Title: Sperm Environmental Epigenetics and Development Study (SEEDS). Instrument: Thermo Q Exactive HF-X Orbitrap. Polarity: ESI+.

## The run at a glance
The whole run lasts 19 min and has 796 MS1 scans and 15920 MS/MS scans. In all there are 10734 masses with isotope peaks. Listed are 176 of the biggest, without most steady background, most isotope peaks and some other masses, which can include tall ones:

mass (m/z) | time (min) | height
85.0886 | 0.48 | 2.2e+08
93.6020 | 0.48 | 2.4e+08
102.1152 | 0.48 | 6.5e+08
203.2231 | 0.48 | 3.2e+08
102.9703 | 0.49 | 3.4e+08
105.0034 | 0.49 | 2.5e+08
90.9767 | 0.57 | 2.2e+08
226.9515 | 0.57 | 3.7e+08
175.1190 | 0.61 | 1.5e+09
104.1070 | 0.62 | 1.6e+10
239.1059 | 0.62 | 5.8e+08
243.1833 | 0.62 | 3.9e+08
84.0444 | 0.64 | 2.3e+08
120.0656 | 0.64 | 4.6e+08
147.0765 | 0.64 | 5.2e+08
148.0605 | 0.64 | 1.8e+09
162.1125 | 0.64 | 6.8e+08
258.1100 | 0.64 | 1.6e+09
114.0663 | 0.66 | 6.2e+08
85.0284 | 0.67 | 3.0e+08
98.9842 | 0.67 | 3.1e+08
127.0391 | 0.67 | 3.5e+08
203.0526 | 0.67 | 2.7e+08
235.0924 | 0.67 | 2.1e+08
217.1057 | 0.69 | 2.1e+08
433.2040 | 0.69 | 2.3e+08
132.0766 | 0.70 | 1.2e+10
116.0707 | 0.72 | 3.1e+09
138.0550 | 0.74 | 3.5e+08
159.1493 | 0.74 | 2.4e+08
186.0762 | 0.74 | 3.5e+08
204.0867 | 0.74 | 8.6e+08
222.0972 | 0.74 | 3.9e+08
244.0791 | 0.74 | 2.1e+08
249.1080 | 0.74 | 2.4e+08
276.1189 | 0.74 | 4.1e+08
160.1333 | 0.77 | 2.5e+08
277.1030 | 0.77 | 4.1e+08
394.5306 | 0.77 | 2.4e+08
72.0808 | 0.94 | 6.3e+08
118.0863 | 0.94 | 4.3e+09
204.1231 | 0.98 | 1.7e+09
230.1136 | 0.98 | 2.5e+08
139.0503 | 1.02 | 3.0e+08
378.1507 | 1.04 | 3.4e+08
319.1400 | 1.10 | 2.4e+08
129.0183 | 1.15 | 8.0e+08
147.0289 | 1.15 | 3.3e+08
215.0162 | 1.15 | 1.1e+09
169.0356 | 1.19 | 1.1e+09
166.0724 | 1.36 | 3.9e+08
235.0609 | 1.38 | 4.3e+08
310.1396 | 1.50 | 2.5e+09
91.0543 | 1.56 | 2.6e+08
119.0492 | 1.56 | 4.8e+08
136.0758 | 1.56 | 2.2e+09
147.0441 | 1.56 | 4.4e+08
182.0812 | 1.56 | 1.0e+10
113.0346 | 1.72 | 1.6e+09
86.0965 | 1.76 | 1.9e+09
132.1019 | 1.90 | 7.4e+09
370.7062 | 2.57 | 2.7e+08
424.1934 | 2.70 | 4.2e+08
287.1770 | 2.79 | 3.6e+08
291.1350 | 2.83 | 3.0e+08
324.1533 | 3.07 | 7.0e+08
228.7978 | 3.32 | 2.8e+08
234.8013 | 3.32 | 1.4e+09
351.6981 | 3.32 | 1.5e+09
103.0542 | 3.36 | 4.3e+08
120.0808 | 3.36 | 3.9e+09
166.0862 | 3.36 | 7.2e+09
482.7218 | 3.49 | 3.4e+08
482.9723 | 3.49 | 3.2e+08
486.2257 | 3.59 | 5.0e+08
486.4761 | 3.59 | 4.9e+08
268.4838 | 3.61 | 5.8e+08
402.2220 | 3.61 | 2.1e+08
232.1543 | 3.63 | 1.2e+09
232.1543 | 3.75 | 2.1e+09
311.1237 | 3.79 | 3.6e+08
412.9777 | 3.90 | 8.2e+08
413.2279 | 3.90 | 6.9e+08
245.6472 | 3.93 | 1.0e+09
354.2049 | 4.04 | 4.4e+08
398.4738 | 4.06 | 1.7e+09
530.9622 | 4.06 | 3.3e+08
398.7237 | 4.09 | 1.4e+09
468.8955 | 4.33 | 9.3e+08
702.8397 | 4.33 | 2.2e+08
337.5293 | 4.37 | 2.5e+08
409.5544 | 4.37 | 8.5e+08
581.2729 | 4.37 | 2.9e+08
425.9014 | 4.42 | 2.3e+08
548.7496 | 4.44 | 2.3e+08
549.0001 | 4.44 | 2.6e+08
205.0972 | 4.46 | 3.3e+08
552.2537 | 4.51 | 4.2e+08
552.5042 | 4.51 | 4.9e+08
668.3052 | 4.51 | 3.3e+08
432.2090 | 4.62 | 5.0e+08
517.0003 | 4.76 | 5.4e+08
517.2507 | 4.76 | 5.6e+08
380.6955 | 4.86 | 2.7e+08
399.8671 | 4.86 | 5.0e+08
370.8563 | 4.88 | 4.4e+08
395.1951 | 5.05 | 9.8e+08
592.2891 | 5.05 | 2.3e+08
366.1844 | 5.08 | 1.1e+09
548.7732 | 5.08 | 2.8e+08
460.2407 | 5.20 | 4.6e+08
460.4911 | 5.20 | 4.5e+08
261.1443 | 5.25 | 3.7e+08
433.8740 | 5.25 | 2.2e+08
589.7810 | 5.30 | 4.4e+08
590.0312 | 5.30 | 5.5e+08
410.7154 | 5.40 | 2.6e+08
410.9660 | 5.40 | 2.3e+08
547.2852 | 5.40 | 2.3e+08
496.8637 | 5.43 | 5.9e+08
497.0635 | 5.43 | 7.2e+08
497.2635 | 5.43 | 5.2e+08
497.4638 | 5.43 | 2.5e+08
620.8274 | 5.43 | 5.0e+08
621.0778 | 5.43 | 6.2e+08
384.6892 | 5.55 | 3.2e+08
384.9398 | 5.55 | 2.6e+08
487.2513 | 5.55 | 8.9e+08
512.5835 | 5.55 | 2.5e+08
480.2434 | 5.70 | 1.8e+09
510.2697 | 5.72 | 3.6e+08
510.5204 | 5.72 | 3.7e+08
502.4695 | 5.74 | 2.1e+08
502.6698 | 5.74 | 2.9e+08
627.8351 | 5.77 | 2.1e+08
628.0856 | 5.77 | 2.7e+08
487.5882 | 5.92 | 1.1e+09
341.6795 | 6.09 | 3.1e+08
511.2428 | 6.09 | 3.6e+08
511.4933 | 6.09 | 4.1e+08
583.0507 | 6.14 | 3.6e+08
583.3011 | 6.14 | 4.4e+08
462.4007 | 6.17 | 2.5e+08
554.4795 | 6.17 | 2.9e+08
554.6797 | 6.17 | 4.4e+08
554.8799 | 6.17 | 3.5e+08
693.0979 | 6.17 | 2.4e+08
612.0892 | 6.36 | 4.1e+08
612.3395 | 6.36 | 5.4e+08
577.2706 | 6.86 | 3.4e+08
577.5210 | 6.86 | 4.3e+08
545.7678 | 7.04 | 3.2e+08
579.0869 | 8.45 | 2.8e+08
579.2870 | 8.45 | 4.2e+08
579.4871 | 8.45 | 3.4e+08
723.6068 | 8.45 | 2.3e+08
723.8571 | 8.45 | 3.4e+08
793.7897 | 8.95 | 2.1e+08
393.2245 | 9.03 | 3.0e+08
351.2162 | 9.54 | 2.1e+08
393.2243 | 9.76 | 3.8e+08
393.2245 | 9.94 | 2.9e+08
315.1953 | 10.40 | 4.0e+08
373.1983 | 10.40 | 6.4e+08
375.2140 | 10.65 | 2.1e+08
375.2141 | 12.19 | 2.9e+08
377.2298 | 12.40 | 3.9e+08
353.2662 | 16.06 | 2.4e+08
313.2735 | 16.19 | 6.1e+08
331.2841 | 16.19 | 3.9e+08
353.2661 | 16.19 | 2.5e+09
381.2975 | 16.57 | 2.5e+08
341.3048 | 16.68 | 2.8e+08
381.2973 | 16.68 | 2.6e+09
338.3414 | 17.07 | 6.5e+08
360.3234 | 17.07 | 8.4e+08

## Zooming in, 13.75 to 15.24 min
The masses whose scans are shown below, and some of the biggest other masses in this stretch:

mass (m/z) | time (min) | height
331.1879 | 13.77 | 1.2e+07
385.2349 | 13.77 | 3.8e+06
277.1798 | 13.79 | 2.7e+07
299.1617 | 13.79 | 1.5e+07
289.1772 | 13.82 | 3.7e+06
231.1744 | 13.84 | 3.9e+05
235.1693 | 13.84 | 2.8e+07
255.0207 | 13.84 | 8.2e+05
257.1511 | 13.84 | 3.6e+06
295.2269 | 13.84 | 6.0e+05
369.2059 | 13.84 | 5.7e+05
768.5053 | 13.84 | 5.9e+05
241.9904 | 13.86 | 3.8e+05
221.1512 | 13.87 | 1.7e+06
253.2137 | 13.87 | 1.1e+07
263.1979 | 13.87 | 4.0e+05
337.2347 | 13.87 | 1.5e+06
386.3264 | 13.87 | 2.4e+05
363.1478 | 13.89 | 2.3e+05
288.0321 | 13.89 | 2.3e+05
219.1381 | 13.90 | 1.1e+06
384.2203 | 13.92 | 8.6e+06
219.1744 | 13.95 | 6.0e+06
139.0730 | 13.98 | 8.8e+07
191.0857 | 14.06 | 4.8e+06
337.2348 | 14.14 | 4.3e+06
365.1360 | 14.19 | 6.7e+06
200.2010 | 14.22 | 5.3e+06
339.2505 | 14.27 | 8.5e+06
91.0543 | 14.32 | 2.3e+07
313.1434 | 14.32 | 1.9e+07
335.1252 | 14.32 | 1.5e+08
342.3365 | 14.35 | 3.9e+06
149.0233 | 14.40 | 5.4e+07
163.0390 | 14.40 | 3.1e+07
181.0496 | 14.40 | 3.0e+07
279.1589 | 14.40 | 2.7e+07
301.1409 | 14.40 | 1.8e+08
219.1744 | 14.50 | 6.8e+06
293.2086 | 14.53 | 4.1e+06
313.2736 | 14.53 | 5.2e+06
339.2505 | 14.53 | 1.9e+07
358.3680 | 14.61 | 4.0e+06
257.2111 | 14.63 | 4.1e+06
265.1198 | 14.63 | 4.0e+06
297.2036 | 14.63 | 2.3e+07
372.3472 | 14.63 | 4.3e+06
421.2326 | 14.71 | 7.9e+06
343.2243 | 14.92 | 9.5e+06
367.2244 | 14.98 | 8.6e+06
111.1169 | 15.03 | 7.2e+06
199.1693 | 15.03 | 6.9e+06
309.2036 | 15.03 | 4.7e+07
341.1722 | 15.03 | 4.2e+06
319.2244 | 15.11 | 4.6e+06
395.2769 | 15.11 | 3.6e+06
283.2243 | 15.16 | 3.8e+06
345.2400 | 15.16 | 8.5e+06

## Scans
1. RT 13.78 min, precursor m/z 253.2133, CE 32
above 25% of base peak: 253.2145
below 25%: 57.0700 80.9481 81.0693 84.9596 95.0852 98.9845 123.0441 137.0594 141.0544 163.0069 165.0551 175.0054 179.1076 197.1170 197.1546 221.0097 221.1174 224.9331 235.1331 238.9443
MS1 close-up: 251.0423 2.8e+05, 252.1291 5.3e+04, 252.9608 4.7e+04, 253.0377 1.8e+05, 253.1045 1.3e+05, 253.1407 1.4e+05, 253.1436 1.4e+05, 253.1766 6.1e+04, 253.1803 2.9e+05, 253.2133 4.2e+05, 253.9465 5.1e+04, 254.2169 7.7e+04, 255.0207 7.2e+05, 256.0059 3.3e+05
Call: Small ions: 57.0700 C4H9+. The spectrum may be mixed.

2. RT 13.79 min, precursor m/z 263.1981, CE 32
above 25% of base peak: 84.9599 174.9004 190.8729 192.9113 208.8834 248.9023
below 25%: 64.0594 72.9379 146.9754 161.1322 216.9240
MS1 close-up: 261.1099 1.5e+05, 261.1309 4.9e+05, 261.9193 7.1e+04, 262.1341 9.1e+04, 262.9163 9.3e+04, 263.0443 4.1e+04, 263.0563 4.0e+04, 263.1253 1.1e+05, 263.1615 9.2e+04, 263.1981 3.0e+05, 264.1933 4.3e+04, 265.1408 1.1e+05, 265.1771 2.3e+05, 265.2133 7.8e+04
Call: Reads as inorganic or metal-containing ion. (p = 0.80) The spectrum may be mixed.

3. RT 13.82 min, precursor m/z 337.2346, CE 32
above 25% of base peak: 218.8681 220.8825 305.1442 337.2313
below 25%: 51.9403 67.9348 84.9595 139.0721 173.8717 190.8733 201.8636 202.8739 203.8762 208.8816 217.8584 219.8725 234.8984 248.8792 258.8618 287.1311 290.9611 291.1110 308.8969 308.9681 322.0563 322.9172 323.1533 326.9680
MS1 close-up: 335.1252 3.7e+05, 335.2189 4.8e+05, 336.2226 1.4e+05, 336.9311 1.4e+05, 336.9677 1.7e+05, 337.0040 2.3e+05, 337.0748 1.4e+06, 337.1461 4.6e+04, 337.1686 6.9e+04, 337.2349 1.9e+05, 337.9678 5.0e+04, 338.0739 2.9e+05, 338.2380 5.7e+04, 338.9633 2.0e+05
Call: Best ion formula, uncertain: C18H34NaO4+. This ion alone may not settle the call. The spectrum may be mixed.

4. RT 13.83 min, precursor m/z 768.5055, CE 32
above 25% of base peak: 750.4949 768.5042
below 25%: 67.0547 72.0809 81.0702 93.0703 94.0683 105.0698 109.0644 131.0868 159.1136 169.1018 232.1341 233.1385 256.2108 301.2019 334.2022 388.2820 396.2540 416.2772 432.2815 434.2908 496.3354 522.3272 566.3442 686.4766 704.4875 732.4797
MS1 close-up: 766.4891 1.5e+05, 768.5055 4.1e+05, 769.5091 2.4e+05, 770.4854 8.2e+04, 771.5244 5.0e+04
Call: Mass differences fit H2O to 750.4949. Small ions: 169.1018 C13H13+, 105.0698 C8H9+, 93.0703 C7H9+, 81.0702 C6H9+, 72.0809 C4H10N+, 67.0547 C5H7+.

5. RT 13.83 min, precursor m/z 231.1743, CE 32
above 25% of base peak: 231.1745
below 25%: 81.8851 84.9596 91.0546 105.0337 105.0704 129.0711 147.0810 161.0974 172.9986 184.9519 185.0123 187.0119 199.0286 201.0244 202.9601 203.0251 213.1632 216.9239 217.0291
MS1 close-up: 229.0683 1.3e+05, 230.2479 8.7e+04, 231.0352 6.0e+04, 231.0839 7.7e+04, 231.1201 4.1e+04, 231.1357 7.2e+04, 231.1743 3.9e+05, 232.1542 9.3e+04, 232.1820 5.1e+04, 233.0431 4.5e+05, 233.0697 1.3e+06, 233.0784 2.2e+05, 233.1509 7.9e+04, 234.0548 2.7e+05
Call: Ion formula C16H23O+; adduct and structure open. A better scan would help confirm this.

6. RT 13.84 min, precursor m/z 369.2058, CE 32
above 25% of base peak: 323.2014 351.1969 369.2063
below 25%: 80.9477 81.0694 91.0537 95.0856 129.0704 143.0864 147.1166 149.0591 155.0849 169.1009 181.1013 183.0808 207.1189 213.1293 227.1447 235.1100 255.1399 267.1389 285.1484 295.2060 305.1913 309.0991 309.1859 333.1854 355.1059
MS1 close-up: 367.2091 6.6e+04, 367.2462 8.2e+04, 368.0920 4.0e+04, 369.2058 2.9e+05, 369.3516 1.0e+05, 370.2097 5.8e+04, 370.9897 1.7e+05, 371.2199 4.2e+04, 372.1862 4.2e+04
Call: Ion formula C23H29O4+; adduct and structure open. (p = 0.96).
Peak formulas, by exact mass: 81.0694: C6H9+ | 91.0537: C7H7+ | 95.0856: C7H11+ | 129.0704: C10H9+ | 143.0864: C11H11+ | 147.1166: C11H15+ | 149.0591: C9H9O2+ | 155.0849: C12H11+ | 169.1009: C13H13+ | 181.1013: C14H13+ (C9H16O4 lost) | 183.0808: C13H11O+ (C10H18O3 lost) | 267.1389: C18H19O2+ (C5H10O2 lost) | 285.1484: C18H21O3+ (C5H8O lost) | 295.2060: C21H27O+ (C2H2O3 lost) | 305.1913: C22H25O+ (CH2O2 + H2O lost) | 309.1859: C21H25O2+ (C2H4O2 lost) | 323.2014: C22H27O2+ (CH2O2 lost) | 333.1854: C23H25O2+ (2 H2O lost) | 351.1969: C23H27O3+ (H2O lost) | 369.2063: C23H29O4+ (precursor)

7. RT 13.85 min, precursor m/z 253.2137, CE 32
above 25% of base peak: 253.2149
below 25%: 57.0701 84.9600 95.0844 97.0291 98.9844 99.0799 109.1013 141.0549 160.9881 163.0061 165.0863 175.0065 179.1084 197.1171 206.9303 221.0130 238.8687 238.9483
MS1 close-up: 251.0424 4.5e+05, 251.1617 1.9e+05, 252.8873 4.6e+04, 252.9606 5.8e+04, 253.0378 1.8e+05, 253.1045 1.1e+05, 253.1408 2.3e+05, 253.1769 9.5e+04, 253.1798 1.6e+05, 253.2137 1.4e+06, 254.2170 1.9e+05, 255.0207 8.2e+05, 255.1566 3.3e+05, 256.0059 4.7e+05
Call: Small ions: 57.0701 C4H9+.

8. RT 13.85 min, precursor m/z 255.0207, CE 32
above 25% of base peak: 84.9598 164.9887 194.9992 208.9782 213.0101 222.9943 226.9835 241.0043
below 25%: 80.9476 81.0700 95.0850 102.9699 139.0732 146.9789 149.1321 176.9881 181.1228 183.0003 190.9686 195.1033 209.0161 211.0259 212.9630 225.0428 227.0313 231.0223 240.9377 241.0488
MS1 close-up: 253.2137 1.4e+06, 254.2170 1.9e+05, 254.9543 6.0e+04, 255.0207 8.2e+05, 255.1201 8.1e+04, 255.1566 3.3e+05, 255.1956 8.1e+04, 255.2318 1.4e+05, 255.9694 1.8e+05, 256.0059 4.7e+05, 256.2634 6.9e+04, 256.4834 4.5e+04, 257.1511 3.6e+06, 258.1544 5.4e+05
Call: Reads as calcium adduct ion (CaC6H15O6S+). (p = 0.57)

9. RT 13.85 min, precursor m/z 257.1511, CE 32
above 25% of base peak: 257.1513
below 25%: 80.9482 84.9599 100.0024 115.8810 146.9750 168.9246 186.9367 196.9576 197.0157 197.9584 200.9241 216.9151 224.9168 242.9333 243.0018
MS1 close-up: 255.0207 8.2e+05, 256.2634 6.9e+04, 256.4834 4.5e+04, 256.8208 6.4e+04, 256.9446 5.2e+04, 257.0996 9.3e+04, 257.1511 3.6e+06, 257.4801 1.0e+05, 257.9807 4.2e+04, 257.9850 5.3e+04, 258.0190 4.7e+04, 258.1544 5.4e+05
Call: Ion formula C15H22NaO2+; adduct and structure open. This ion alone may not settle the call.

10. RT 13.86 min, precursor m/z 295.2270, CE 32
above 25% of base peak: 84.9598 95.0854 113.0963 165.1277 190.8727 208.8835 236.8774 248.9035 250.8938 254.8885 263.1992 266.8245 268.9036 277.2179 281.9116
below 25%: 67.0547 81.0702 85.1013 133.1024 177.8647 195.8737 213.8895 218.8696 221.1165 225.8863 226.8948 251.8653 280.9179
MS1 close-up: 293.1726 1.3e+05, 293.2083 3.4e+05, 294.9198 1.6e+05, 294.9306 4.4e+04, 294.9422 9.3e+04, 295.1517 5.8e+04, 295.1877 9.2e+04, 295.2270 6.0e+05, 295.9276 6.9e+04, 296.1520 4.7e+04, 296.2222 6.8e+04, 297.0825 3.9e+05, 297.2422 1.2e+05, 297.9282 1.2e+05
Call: Small ions: 165.1277 C11H17O+, 113.0963 C7H13O+, 95.0854 C7H11+, 85.1013 C6H13+, 81.0702 C6H9+, 67.0547 C5H7+.

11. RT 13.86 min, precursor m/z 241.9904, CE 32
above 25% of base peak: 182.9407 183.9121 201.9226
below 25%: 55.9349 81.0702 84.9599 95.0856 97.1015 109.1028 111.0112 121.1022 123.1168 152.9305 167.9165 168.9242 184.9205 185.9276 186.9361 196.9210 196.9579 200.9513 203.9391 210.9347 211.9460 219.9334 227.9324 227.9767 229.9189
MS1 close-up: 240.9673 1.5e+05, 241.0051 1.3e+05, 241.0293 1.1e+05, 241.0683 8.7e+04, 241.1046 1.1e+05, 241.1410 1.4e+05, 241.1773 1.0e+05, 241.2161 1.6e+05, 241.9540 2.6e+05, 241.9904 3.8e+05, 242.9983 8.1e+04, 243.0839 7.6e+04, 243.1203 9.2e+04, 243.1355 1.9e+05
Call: Reads as inorganic or metal-containing ion. (p = 0.80)

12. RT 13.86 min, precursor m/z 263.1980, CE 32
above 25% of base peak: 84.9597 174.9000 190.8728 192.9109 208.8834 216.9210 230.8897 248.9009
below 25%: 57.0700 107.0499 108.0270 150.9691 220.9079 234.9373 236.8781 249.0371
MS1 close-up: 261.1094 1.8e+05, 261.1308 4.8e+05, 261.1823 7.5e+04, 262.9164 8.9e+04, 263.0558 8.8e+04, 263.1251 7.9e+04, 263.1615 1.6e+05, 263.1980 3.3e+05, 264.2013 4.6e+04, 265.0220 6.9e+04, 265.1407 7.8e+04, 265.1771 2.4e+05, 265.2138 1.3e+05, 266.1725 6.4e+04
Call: Reads as inorganic or metal-containing ion. (p = 0.80) The spectrum may be mixed.

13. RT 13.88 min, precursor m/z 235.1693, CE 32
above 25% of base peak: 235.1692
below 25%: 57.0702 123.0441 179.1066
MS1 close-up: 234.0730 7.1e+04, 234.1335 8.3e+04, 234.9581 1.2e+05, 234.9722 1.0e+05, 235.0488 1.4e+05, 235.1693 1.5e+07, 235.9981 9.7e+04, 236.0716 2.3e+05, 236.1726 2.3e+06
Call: [M+H]+ of C15H22O2, probably 3,5-Ditert-butyl-4-hydroxybenzaldehyde, CC(C)(C)c1cc(C=O)cc(C(C)(C)C)c1O. (p = 0.88).
Peak formulas, by exact mass: 57.0702: C4H9+ from *C(C)(C)C | 123.0441: C7H7O2+ (C8H16 lost) | 179.1066: C11H15O2+ from *c1cc(C=O)cc(C(C)(C)C)c1O | 235.1692: C15H23O2+ (precursor)
Candidates for C15H22O2 [M+H]+, with the chance of each: 3,5-Ditert-butyl-4-hydroxybenzaldehyde, CC(C)(C)c1cc(C=O)cc(C(C)(C)C)c1O 0.88 | 3,5-Di-tert-butylsalicylaldehyde, CC(C)(C)c1cc(C=O)c(O)c(C(C)(C)C)c1 0.06 | other 0.06

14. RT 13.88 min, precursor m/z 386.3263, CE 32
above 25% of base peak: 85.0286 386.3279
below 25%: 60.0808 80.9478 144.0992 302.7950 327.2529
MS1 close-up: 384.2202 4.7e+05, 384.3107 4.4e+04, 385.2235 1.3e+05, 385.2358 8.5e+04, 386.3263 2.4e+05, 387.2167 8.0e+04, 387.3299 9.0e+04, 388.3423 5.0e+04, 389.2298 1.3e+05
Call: Fragments are those of a acylcarnitine. Mass fits CAR 15:0, C22H43NO4, as [M+H]+.
Peak formulas, by exact mass: 60.0808: C3H10N+ | 85.0286: C4H5O2+ | 327.2529: C19H35O4+ (C3H9N lost) | 386.3279: C22H44NO4+ (precursor)

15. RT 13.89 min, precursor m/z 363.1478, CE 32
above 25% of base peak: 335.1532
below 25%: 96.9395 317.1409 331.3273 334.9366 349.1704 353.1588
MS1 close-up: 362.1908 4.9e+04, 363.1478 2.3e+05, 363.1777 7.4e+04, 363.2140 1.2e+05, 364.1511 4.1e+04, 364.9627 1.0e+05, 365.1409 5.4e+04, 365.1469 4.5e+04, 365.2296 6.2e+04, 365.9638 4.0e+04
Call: Candidate ion formulas, none certain: C16H27O7S+, score 0.41. Mass differences fit CO to 335.1532.

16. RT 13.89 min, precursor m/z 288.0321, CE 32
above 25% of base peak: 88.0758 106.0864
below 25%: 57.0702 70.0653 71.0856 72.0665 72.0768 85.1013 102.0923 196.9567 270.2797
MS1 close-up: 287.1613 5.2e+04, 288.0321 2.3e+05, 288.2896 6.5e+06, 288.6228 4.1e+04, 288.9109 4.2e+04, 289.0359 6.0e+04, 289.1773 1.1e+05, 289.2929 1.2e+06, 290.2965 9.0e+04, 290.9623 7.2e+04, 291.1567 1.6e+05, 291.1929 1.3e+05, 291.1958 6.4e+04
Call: Small ions: 85.1013 C6H13+, 71.0856 C5H11+, 70.0653 C4H8N+, 57.0702 C4H9+. Often a marker: 70.0653 (proline immonium); isomers are possible. The spectrum may be mixed.

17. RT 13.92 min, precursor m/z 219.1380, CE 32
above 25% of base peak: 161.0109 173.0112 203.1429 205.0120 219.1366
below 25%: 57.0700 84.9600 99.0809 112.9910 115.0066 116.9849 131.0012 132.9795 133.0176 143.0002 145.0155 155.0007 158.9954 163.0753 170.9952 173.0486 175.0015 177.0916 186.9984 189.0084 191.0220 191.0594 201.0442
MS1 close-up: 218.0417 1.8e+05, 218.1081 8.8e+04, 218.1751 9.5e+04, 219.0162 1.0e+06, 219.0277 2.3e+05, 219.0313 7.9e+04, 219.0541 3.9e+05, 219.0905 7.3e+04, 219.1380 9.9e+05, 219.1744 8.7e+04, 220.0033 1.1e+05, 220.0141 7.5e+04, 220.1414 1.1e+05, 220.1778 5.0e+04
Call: Small ions: 99.0809 C6H11O+, 57.0700 C4H9+. The spectrum may be mixed.

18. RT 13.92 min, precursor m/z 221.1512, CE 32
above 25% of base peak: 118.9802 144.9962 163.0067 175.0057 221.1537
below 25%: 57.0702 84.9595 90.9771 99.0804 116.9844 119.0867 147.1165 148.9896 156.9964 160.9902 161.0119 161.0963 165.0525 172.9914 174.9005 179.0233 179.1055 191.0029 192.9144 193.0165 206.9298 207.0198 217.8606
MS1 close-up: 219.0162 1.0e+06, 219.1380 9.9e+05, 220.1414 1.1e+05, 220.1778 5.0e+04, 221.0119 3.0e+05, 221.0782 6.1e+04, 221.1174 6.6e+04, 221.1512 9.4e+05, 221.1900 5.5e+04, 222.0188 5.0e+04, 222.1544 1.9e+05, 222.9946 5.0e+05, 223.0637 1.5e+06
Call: Best ion formula, uncertain: C12H22NaO2+. This spectrum alone may not be enough to confirm it. Some main peaks are unassigned, so the spectrum may be mixed.

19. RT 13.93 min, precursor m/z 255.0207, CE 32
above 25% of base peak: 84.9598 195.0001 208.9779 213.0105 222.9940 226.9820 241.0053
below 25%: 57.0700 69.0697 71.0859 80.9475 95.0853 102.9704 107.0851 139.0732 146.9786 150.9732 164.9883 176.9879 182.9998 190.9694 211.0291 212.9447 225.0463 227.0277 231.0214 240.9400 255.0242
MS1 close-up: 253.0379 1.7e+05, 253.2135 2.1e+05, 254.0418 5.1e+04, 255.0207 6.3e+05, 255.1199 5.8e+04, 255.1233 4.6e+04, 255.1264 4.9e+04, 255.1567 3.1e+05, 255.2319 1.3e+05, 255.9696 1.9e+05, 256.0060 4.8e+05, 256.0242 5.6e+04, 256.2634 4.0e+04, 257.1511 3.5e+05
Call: Reads as calcium adduct ion (CaC6H15O6S+). (p = 0.57)

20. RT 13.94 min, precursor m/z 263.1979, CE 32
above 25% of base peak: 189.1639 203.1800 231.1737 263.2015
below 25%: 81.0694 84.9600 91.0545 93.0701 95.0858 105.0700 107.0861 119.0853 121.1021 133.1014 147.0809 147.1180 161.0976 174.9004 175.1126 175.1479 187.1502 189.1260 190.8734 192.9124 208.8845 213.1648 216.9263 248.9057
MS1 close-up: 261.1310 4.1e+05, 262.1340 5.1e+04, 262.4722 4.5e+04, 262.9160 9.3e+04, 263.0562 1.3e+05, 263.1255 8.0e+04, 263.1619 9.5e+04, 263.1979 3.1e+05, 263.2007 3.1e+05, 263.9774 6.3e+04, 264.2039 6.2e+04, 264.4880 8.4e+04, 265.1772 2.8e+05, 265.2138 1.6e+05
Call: Best ion formula, uncertain: C17H27O2+. (p = 0.78) The spectrum may be mixed.
Peak formulas, by exact mass: 81.0694: C6H9+ (C11H18O2 lost) | 91.0545: C7H7+ (C10H20O2 lost) | 93.0701: C7H9+ (C10H18O2 lost) | 95.0858: C7H11+ (C10H16O2 lost) | 105.0700: C8H9+ (C9H18O2 lost) | 107.0861: C8H11+ (C9H16O2 lost) | 119.0853: C9H11+ (C8H16O2 lost) | 121.1021: C9H13+ (C8H14O2 lost) | 133.1014: C10H13+ (C7H14O2 lost) | 147.0809: C10H11O+ (C7H16O lost) | 175.1126: C12H15O+ (C5H12O lost) | 175.1479: C13H19+ (C4H8O2 lost) | 189.1639: C14H21+ (C3H6O2 lost) | 203.1800: C15H23+ (C2H4O2 lost) | 213.1648: C16H21+ | 231.1737: C16H23O+ (CH4O lost) | 263.2015: C17H27O2+ (precursor)

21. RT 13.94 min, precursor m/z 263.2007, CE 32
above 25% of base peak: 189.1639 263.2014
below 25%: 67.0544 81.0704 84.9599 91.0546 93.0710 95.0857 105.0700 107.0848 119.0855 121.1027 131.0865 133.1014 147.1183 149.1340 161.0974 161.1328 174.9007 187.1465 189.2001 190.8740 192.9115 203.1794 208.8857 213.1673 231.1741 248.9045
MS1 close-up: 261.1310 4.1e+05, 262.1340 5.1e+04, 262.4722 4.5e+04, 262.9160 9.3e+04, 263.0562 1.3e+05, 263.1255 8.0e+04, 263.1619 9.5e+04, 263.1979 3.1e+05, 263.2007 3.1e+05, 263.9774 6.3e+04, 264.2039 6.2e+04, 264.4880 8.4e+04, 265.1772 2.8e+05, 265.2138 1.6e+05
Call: Ion formula C17H27O2+; adduct and structure open. (p = 1.00).
Peak formulas, by exact mass: 67.0544: C5H7+ (C12H20O2 lost) | 81.0704: C6H9+ (C11H18O2 lost) | 91.0546: C7H7+ (C10H20O2 lost) | 95.0857: C7H11+ (C10H16O2 lost) | 105.0700: C8H9+ (C9H18O2 lost) | 107.0848: C8H11+ (C9H16O2 lost) | 119.0855: C9H11+ (C8H16O2 lost) | 131.0865: C10H11+ (C7H16O2 lost) | 133.1014: C10H13+ (C7H14O2 lost) | 161.1328: C12H17+ (C5H10O2 lost) | 189.1639: C14H21+ (C3H6O2 lost) | 203.1794: C15H23+ (C2H4O2 lost) | 231.1741: C16H23O+ (CH4O lost) | 263.2014: C17H27O2+ (precursor)

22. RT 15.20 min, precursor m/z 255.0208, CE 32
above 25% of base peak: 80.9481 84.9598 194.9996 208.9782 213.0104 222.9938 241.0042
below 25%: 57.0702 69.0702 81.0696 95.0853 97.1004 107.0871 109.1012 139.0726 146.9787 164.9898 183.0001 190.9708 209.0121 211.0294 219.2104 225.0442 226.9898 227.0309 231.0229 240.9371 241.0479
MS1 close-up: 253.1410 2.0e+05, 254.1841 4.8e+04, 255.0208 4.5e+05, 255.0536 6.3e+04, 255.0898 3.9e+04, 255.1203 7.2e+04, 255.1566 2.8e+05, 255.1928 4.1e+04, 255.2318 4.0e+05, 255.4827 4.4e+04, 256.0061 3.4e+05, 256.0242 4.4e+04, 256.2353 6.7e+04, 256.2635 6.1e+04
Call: Reads as calcium adduct ion (CaC6H15O6S+). (p = 0.57) The spectrum may be mixed.

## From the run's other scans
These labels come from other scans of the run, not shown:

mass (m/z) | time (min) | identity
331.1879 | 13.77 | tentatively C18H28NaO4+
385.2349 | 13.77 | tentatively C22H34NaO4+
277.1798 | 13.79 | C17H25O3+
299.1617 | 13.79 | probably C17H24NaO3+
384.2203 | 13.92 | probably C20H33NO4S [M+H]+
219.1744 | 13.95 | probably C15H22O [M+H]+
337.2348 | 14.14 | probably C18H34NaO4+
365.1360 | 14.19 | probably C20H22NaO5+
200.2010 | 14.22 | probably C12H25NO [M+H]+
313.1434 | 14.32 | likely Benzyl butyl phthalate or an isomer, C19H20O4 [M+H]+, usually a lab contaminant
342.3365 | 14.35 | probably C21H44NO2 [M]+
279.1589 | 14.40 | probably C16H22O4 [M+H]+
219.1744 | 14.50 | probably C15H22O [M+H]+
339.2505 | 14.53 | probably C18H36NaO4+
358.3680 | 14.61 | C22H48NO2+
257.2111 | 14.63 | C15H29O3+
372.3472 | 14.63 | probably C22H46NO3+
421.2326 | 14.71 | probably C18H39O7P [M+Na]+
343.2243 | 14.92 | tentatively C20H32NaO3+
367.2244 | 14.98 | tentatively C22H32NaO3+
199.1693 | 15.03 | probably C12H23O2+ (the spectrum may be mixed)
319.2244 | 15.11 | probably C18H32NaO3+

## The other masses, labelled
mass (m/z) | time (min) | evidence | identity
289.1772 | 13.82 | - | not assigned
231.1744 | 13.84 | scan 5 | probably C16H23O+
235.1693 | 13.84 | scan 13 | likely 3,5-Ditert-butyl-4-hydroxybenzaldehyde, C15H22O2 [M+H]+, usually a lab contaminant
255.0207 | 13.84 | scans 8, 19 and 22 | probably a calcium adduct ion
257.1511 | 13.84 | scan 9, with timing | probably [M+Na]+ of the molecule that gives 235.1693 (likely 3,5-Ditert-butyl-4-hydroxybenzaldehyde), usually a lab contaminant
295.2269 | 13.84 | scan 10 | not assigned
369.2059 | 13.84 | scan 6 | C23H29O4+
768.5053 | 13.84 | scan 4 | not assigned
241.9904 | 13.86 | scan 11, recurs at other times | probably an inorganic or metal-containing ion (perhaps background, or a peak's tail)
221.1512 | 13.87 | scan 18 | tentatively C12H22NaO2+ (the spectrum may be mixed)
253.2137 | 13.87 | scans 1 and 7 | not assigned
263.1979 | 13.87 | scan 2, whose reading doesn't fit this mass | not assigned
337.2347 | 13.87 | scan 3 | tentatively C18H34NaO4+ (the spectrum may be mixed)
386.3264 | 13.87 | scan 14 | CAR 15:0, C22H43NO4 [M+H]+
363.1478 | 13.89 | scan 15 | not assigned
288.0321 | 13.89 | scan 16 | not assigned
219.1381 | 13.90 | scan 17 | not assigned
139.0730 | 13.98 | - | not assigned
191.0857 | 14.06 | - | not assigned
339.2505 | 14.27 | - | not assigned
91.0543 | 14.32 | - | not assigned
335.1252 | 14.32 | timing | probably [M+Na]+ of the molecule that gives 313.1434 (likely Benzyl butyl phthalate or an isomer), usually a lab contaminant
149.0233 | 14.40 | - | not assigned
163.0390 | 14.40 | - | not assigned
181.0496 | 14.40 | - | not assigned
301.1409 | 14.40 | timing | probably [M+Na]+ of the molecule that gives 279.1589 (C16H22O4)
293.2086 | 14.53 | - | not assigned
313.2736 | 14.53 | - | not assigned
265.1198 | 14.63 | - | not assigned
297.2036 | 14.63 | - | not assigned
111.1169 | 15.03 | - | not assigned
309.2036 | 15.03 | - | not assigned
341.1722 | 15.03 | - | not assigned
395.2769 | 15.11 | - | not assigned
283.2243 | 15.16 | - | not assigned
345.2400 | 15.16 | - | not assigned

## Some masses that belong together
- At 13.84 min, 2 masses probably come from one molecule, likely 3,5-Ditert-butyl-4-hydroxybenzaldehyde (C15H22O2), usually a lab contaminant: 235.1693 [M+H]+ and 257.1511 [M+Na]+.
- At 14.32 min, 2 masses probably come from one molecule, likely Benzyl butyl phthalate or an isomer (C19H20O4), usually a lab contaminant: 313.1434 [M+H]+ and 335.1252 [M+Na]+.
- At 14.40 min, 2 masses probably come from one molecule, C16H22O4: 279.1589 [M+H]+ and 301.1409 [M+Na]+.